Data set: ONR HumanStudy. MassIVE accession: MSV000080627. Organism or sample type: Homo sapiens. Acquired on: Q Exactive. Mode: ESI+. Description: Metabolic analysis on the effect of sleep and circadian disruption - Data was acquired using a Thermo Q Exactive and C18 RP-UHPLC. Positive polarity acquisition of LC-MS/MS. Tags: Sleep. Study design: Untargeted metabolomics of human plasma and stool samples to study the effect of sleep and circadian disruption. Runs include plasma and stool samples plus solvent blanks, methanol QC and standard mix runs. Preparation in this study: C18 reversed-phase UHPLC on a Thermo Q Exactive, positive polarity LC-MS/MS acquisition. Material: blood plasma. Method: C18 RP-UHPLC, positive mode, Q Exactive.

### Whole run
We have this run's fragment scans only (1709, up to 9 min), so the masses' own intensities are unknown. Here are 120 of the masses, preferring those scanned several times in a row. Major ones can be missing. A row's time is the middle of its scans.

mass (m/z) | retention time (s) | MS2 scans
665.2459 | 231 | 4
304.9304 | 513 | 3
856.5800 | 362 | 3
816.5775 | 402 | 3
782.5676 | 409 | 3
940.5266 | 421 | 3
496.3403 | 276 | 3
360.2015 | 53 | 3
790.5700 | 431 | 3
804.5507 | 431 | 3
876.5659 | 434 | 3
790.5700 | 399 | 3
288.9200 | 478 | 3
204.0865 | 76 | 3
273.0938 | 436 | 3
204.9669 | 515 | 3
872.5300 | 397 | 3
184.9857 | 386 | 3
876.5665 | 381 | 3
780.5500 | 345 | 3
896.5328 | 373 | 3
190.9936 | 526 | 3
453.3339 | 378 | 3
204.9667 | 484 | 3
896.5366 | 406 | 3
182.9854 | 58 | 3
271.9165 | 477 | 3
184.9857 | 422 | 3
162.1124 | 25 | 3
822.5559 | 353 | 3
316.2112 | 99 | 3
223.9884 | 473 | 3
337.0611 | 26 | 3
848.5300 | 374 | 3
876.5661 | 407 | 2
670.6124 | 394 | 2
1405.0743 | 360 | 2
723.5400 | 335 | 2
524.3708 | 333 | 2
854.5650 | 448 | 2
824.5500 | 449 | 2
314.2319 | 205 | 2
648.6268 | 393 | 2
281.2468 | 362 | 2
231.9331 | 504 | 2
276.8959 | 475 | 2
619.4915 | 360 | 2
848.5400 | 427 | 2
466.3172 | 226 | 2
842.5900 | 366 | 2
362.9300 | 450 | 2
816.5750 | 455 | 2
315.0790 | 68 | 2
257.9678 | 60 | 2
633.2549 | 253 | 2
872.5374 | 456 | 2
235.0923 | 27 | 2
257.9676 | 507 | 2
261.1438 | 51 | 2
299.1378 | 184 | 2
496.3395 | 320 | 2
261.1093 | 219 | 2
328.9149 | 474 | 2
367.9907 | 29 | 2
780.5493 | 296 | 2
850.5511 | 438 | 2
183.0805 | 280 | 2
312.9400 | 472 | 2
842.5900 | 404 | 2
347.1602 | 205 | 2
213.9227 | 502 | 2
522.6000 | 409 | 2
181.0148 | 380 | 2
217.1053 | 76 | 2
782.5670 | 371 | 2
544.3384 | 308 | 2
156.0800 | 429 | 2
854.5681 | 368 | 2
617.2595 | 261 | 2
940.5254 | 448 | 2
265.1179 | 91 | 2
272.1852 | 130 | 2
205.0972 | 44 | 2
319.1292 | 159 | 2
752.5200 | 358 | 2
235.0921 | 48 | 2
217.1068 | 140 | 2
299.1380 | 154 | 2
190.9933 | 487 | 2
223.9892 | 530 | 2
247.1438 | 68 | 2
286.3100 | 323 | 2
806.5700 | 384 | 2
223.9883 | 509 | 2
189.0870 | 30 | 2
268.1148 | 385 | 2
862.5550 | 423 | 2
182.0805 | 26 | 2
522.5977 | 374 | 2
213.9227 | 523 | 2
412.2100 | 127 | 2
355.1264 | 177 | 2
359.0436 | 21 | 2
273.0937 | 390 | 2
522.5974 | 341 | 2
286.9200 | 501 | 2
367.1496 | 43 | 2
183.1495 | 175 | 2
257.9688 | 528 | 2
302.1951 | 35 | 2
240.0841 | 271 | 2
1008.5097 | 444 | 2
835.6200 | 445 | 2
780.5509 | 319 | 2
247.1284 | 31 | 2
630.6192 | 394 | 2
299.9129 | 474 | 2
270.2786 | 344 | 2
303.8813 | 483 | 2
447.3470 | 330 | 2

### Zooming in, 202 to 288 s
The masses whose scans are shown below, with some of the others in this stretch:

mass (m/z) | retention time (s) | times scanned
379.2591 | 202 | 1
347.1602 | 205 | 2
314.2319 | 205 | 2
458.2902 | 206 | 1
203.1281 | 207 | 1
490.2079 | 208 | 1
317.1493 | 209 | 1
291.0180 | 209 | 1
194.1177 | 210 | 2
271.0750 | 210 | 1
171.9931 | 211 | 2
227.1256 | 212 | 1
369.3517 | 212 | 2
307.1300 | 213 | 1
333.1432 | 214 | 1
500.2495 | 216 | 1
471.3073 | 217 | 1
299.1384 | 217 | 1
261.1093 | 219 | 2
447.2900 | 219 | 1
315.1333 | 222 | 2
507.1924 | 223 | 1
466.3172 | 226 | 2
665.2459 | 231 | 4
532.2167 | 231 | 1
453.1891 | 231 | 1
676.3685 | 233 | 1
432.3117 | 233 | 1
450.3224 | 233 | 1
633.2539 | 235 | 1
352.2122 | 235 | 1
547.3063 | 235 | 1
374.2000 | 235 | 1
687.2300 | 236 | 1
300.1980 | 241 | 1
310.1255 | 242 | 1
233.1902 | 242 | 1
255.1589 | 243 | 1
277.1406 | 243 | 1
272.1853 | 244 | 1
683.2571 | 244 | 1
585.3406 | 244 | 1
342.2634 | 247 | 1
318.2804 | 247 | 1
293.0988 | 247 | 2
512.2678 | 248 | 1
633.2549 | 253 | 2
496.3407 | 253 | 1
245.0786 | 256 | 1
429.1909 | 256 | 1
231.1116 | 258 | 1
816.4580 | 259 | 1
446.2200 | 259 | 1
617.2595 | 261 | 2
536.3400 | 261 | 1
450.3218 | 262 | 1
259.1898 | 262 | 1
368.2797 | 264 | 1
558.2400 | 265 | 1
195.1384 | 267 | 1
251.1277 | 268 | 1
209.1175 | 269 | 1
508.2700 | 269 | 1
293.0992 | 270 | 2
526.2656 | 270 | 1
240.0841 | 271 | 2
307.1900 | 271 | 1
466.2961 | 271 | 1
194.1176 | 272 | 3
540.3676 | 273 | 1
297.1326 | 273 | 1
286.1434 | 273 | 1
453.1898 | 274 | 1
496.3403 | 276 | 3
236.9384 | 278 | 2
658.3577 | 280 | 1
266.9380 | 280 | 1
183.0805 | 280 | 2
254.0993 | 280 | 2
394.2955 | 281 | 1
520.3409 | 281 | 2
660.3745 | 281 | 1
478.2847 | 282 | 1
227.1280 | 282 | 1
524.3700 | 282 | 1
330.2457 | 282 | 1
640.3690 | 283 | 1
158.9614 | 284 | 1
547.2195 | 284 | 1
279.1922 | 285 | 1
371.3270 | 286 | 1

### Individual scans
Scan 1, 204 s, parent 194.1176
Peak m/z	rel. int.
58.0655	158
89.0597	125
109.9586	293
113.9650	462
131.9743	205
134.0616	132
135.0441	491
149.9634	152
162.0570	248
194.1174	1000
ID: The ion is C11H16NO2+.

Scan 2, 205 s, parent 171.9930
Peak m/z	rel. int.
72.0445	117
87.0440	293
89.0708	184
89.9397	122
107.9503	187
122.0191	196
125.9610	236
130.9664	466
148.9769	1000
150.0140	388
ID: Likely inorganic or metal-containing ion.

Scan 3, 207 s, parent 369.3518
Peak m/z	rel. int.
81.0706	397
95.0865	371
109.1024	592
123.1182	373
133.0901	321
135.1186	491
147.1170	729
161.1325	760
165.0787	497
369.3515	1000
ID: The ion is C27H45+. A better scan would help confirm this.

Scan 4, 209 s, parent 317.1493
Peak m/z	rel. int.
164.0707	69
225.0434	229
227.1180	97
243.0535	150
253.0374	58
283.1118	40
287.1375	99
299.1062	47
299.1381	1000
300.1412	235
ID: C17H21N2O4+; most likely C17H20N2O4 as [M+H]+. No structure assigned. A better scan would help confirm this.

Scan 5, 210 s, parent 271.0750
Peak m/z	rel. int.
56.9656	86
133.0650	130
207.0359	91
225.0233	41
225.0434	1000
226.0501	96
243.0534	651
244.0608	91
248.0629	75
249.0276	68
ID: Likely siloxane background ion.

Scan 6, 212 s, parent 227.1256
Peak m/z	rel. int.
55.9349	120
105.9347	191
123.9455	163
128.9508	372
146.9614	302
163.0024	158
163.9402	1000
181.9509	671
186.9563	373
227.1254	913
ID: Likely inorganic or metal-containing ion.

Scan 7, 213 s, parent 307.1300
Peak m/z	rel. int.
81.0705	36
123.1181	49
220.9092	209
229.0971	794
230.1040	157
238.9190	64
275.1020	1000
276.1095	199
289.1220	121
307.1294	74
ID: C15H19N2O5+; most likely C15H18N2O5 as [M+H]+. No structure assigned. A better scan would help confirm this.

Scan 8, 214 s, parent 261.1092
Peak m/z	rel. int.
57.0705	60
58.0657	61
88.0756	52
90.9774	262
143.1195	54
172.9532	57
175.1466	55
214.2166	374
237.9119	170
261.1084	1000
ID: Likely inorganic or metal-containing ion. A better scan would help confirm this.

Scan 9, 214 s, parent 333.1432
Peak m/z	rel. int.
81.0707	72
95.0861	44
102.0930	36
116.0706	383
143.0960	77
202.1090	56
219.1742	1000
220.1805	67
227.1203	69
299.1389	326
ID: Fragments with one fitting formula: 116.0706 C5H10NO2+, 81.0707 C6H9+.

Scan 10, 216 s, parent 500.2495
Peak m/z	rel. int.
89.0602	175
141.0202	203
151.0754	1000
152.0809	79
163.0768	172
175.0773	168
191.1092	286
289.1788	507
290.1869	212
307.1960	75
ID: The ion is C24H38NO10+. A better scan would help confirm this.

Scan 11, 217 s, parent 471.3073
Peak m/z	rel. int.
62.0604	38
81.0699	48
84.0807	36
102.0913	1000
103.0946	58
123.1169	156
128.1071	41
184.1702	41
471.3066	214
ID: Tentative composition C24H43N2O7+.

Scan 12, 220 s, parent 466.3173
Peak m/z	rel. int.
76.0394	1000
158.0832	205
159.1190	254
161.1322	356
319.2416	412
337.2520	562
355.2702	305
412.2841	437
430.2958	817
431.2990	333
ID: Level 3: C26H43NO6 | [M+H]+ | glycohyocholic acid or isomer | CC(CCC(=O)NCC(=O)O)C1CCC2C3C(O)C(O)C4CC(O)CCC4(C)C3CCC12C The isomer glycocholic acid (CC(CCC(=O)NCC(=O)O)C1CCC2C3C(O)CC4CC(O)CCC4(C)C3CC(O)C12C) fits about as well.

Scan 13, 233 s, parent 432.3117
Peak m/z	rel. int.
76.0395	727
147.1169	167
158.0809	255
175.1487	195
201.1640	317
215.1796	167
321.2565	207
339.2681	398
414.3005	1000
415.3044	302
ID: The ion is C26H42NO4+. Class: Steroids and steroid derivatives.

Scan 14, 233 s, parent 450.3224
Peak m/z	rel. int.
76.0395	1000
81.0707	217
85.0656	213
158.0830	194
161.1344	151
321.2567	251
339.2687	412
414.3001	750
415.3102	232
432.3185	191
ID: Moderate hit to Glycoursodeoxycholic acid, CC(CCC(=O)NCC(=O)O)C1CCC2C3C(O)CC4CC(O)CCC4(C)C3CCC12C; C26H43NO5 as [M+H]+. The formula is firmer than the structure. Ambiguous: glycodeoxycholic acid (CC(CCC(=O)NCC(=O)O)C1CCC2C3CCC4CC(O)CCC4(C)C3CC(O)C12C) fits too.

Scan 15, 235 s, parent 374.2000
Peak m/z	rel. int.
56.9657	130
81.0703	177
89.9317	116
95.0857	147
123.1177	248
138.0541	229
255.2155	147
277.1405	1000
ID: Fragments with one fitting formula: 123.1177 C9H15+, 95.0857 C7H11+, 81.0703 C6H9+.

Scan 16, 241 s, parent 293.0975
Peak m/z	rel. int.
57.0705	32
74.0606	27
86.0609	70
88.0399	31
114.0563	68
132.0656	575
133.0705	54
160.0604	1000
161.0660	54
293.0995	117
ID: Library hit: EDTA; C10H16N2O8; [M+H]+; O=C(O)CN(CCN(CC(=O)O)CC(=O)O)CC(=O)O. Compound class: Carboxylic acids and derivatives.

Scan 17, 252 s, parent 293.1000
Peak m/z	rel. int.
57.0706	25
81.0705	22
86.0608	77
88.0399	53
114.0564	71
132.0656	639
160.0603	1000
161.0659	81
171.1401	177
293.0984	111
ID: Best structure, with high confidence: EDTA, O=C(O)CN(CCN(CC(=O)O)CC(=O)O)CC(=O)O (C10H16N2O8, [M+H]+).
Structure candidates for C10H16N2O8 [M+H]+, most likely first:
  EDTA, O=C(O)CN(CCN(CC(=O)O)CC(=O)O)CC(=O)O, p=92%
  not listed, p=8%

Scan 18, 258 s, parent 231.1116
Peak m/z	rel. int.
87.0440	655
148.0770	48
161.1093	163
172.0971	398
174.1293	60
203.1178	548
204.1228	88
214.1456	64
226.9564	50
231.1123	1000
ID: The ion is C13H15N2O2+.

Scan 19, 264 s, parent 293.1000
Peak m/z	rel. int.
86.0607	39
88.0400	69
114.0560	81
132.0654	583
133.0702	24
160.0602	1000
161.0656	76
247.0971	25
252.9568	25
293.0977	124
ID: Best structure, with high confidence: EDTA, O=C(O)CN(CCN(CC(=O)O)CC(=O)O)CC(=O)O (C10H16N2O8, [M+H]+). Class: Carboxylic acids and derivatives.
Structure candidates for C10H16N2O8 [M+H]+, most likely first:
  EDTA, O=C(O)CN(CCN(CC(=O)O)CC(=O)O)CC(=O)O, p=92%
  not listed, p=8%

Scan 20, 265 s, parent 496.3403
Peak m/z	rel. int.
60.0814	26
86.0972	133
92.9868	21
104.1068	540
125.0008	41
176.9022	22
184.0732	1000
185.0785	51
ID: LPC 16:0, C24H50NO7P, [M+H]+; lysophosphatidylcholine by its class-specific fragments.

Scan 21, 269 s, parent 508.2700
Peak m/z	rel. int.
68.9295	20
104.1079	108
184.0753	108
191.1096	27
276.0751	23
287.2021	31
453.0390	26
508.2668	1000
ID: Formula candidates: C25H43NNaO6S+ 0.12. Fragments with one fitting formula: 104.1079 C5H14NO+. Commonly read as 104.1079 (choline), though other structures fit.

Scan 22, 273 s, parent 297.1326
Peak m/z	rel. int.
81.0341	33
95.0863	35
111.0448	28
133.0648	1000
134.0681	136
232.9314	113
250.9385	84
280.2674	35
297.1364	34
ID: C15H21O6+; most likely C15H20O6 as [M+H]+. No structure assigned.

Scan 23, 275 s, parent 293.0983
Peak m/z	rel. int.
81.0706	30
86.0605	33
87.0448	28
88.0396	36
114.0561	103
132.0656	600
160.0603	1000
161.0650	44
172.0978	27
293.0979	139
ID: Level 2: EDTA | C10H16N2O8 | [M+H]+ | O=C(O)CN(CCN(CC(=O)O)CC(=O)O)CC(=O)O

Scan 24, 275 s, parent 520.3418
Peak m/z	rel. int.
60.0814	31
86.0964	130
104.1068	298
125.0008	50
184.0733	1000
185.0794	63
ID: Fragments are those of a lysophosphatidylcholine. Mass fits LPC 18:2, C26H50NO7P, as [M+H]+.

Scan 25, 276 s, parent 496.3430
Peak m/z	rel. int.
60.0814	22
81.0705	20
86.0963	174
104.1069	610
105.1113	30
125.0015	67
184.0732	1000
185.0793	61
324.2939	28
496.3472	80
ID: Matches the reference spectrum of LPC 16:0: C24H50NO7P, ion [M+H]+.

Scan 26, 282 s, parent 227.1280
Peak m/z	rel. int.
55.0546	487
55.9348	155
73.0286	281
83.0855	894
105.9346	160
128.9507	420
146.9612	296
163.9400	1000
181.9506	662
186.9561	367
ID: The ion is C12H19O4+. Some main peaks are unassigned, so the spectrum may be mixed.

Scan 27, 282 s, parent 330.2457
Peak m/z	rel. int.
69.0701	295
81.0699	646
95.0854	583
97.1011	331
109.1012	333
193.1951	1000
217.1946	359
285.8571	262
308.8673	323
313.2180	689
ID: Formula candidates: C18H36NO2S+ 0.52. The first would be C18H35NO2S as [M+H]+. Precursor loses NH3 to 313.2180. Fragments with one fitting formula: 109.1012 C8H13+, 97.1011 C7H13+, 95.0854 C7H11+, 81.0699 C6H9+, 69.0701 C5H9+.

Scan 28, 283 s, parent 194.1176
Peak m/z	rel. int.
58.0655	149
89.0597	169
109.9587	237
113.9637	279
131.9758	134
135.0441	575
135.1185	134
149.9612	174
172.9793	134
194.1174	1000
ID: Tentative composition C11H16NO2+.

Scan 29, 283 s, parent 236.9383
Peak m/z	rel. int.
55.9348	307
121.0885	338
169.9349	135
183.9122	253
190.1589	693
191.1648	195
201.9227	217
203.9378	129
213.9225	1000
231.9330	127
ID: Probably not a sample metabolite as such: iron adduct ion, FeC4H7NO5S+.

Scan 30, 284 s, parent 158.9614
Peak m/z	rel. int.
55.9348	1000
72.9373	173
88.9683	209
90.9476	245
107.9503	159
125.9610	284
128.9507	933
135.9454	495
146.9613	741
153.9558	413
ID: Likely salt cluster ion.

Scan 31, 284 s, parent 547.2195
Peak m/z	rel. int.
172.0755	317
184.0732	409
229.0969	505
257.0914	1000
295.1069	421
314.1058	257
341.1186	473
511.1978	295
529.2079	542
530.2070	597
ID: Precursor loses H2O to 529.2079, 2 H2O to 511.1978.

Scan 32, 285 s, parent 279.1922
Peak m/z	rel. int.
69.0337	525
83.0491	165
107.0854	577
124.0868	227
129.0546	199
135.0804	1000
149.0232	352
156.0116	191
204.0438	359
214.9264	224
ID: Fragments with one fitting formula: 69.0337 C4H5O+.

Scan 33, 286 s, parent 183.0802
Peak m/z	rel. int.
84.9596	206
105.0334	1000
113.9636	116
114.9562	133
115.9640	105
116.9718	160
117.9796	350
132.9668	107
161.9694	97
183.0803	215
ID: [M+H]+ of C13H10O, probably Benzophenone, O=C(c1ccccc1)c1ccccc1.

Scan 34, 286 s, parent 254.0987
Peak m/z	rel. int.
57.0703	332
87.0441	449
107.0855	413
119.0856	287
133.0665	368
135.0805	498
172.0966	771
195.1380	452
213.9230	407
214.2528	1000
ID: Tentative composition C10H17NNaO5+. A better scan would help confirm this.

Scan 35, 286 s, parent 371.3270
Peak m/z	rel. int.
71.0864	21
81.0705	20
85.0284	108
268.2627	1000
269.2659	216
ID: The ion is C21H43N2O3+. Class: Carboxylic acids and derivatives.

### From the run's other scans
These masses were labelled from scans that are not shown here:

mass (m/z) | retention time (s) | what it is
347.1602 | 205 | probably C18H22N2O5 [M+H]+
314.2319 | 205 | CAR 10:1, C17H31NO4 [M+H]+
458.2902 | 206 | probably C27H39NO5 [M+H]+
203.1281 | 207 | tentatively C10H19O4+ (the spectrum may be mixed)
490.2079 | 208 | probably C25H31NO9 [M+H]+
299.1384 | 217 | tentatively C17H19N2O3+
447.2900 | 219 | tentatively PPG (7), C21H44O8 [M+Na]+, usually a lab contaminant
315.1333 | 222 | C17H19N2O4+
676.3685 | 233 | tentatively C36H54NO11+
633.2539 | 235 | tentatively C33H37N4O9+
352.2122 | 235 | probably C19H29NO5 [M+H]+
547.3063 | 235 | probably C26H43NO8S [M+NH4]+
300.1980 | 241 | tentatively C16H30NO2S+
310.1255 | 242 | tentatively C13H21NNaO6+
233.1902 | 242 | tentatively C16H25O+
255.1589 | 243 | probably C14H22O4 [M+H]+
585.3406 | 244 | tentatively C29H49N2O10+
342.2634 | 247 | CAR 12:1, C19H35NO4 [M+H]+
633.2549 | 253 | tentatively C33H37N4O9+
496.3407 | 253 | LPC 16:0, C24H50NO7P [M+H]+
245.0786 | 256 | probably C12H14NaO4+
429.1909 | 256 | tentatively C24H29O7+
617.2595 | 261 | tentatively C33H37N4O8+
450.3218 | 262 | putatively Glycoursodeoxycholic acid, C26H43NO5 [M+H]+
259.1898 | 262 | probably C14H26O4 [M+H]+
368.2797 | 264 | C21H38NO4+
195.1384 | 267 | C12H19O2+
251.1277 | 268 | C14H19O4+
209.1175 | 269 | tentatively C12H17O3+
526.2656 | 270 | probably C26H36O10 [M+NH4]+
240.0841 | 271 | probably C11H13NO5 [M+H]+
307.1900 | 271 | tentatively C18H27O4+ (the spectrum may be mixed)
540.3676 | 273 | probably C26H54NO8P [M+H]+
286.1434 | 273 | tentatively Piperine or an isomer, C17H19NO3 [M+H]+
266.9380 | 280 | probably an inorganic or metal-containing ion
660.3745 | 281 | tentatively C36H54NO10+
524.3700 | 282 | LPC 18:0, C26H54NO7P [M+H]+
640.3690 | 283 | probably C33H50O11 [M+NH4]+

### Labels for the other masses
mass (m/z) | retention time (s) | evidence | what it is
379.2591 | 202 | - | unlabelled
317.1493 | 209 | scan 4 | probably C17H20N2O4 [M+H]+
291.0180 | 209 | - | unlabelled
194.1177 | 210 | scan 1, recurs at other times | probably C11H16NO2+ (perhaps background, or a peak's tail)
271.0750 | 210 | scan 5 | probably a siloxane background ion
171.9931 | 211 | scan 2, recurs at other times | probably an inorganic or metal-containing ion (perhaps background, or a peak's tail)
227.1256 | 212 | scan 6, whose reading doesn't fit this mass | unlabelled
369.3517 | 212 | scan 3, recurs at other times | probably C27H45+ (perhaps background, or a peak's tail)
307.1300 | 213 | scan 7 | probably C15H18N2O5 [M+H]+
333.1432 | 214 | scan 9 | unlabelled
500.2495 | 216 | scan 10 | probably C24H38NO10+
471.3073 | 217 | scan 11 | tentatively C24H43N2O7+
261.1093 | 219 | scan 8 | probably an inorganic or metal-containing ion
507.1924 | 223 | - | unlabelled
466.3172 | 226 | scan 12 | tentatively glycohyocholic acid or an isomer, C26H43NO6 [M+H]+
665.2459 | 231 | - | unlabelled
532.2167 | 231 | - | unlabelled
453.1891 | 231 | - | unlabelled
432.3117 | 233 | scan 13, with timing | probably [M+H-H2O]+ of the molecule that gives 450.3224 (tentatively Glycoursodeoxycholic acid or an isomer)
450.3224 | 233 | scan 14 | tentatively Glycoursodeoxycholic acid or an isomer, C26H43NO5 [M+H]+
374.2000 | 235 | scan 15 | unlabelled
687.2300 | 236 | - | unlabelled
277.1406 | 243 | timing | probably [M+Na]+ of the molecule that gives 255.1589 (C14H22O4)
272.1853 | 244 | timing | probably [M+NH4]+ of the molecule that gives 255.1589 (C14H22O4)
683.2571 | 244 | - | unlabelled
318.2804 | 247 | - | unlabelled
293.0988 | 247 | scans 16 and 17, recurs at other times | putatively EDTA, C10H16N2O8 [M+H]+, usually a lab contaminant (perhaps background, or a peak's tail)
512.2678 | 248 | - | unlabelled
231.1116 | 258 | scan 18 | C13H15N2O2+
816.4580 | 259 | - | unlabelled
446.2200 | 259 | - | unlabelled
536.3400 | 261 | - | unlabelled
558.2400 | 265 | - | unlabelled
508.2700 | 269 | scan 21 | unlabelled
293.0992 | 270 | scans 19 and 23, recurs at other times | EDTA, C10H16N2O8 [M+H]+, usually a lab contaminant (perhaps background, or a peak's tail)
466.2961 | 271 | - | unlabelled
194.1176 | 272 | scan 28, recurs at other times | tentatively C11H16NO2+ (perhaps background, or a peak's tail)
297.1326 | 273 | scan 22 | probably C15H20O6 [M+H]+
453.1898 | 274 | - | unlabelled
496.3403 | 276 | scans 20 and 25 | LPC 16:0, C24H50NO7P [M+H]+
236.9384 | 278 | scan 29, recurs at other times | probably an iron adduct ion (perhaps background, or a peak's tail)
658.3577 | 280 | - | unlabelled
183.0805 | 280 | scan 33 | likely Benzophenone, C13H10O [M+H]+, usually a lab contaminant
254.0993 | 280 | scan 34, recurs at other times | tentatively C10H17NNaO5+ (perhaps background, or a peak's tail)
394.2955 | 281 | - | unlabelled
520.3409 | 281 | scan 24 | LPC 18:2, C26H50NO7P [M+H]+
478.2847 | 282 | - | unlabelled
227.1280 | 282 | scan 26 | probably C12H19O4+ (the spectrum may be mixed)
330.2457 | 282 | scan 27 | unlabelled
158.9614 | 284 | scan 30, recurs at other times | probably a salt cluster ion (perhaps background, or a peak's tail)
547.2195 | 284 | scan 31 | unlabelled
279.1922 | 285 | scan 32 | unlabelled
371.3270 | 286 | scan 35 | C21H43N2O3+

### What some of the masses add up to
- At 233 s, 2 masses probably come from one molecule, tentatively Glycoursodeoxycholic acid or an isomer (C26H43NO5): 450.3224 [M+H]+ and 432.3117 [M+H-H2O]+.
- At 243 s, 3 masses probably come from one molecule, C14H22O4: 255.1589 [M+H]+, 277.1406 [M+Na]+ and 272.1853 [M+NH4]+.